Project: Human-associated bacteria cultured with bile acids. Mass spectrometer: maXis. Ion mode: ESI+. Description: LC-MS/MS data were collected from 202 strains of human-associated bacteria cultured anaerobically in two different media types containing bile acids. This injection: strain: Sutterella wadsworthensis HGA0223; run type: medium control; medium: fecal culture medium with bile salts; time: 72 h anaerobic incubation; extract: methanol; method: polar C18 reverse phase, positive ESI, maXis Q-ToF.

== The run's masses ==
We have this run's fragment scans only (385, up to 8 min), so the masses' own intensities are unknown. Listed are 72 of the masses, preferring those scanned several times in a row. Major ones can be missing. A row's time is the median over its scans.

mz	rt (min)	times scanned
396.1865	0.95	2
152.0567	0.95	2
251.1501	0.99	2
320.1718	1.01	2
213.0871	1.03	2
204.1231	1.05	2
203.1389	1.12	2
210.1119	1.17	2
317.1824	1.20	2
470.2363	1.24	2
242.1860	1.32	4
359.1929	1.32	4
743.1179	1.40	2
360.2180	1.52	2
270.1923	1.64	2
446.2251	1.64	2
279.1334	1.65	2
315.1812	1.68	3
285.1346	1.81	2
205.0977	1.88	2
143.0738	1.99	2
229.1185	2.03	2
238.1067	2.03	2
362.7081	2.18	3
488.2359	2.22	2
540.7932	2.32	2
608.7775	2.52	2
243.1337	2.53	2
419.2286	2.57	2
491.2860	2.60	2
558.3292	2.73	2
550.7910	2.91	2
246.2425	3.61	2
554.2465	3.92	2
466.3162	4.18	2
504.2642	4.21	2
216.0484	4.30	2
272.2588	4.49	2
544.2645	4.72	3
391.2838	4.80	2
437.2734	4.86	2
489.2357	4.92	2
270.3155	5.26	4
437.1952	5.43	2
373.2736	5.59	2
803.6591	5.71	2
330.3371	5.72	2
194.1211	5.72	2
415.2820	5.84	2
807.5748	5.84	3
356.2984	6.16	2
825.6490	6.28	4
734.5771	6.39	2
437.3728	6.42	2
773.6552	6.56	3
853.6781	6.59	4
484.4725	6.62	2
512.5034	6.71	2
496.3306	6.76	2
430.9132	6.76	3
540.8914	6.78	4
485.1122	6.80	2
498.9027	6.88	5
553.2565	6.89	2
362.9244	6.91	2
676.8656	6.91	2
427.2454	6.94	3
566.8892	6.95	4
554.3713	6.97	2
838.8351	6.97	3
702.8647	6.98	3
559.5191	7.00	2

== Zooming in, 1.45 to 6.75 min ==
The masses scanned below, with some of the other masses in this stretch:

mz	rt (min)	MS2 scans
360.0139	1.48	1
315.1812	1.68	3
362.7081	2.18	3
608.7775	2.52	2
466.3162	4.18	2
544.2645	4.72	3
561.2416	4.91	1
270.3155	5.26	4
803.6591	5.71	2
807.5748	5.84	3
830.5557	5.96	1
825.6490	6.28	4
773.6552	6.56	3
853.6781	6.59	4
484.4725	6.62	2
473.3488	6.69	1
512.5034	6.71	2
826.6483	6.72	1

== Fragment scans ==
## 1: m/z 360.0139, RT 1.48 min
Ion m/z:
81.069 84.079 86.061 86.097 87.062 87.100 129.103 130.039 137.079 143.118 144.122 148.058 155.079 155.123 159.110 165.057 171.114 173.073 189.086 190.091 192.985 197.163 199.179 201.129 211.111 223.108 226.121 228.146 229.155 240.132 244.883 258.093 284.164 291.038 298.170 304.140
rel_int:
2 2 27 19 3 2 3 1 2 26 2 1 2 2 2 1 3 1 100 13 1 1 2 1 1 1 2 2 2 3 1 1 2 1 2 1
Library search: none. No confident formula. Fragments with one fitting formula: 143.118 C7H15N2O+, 86.097 C5H12N+. Often a marker: 86.097 (leucine or isoleucine immonium); isomers are possible.

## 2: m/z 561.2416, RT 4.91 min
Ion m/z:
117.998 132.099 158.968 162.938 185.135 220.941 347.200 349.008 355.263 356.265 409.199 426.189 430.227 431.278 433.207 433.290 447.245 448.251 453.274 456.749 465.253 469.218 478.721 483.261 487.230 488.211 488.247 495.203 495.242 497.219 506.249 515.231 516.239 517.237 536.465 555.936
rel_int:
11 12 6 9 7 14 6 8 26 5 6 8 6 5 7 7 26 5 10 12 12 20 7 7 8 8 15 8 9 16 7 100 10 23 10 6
Peaks explained: 516.239 C29H31FN5O3+, 488.247 C28H31FN5O2+. Tentative composition C30H31F2N6O3+. Estimated probability 0.59.

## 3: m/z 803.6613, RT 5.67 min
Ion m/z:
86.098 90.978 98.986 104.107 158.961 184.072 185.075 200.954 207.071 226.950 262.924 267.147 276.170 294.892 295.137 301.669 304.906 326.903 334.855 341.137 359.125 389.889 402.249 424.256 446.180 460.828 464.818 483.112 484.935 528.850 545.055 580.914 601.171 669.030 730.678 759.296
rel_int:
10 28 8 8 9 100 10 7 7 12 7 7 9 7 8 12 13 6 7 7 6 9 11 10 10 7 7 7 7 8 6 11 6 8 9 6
Assigned product ions: 267.147 C10H24N2O4P+, 104.107 C5H14NO+. Tentative composition C45H92N2O7P+.

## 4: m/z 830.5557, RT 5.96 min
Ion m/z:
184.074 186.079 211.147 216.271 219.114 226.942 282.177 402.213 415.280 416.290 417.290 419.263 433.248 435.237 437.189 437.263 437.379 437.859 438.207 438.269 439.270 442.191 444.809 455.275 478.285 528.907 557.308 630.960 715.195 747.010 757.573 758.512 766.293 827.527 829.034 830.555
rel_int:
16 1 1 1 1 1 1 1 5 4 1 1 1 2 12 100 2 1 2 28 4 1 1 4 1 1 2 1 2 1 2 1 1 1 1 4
Tentative composition C44H81NO11P+. A better scan would help confirm this.

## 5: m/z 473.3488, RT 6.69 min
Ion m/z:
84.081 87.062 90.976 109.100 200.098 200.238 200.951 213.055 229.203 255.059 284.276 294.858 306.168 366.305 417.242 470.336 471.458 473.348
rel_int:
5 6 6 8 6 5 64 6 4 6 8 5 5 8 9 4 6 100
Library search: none. No confident formula. Fragments with one fitting formula: 109.100 C8H13+, 84.081 C5H10N+.

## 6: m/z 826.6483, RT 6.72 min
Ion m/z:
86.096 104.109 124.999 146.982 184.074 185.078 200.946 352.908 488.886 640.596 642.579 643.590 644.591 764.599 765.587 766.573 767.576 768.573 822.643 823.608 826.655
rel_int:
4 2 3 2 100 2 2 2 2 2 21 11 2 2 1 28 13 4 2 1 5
Tentative composition C45H91N2NaO7P+. The selected precursor is its M+1 isotope peak. Estimated probability 0.89.

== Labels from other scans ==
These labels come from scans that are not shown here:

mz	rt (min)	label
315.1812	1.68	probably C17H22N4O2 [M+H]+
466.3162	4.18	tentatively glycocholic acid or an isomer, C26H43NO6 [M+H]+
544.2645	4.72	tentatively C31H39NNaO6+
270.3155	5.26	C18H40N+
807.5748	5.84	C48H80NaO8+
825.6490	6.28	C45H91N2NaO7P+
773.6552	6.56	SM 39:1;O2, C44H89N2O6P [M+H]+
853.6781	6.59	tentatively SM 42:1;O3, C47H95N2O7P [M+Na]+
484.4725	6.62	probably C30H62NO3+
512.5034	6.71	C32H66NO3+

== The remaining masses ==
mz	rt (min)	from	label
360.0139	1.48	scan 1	not assigned
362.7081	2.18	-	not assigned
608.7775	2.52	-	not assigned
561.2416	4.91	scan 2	tentatively C30H31F2N6O3+
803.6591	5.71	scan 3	tentatively C45H92N2O7P+
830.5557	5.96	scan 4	tentatively C44H81NO11P+
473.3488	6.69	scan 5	not assigned
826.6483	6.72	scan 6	perhaps an isotope peak of C45H91N2NaO7P+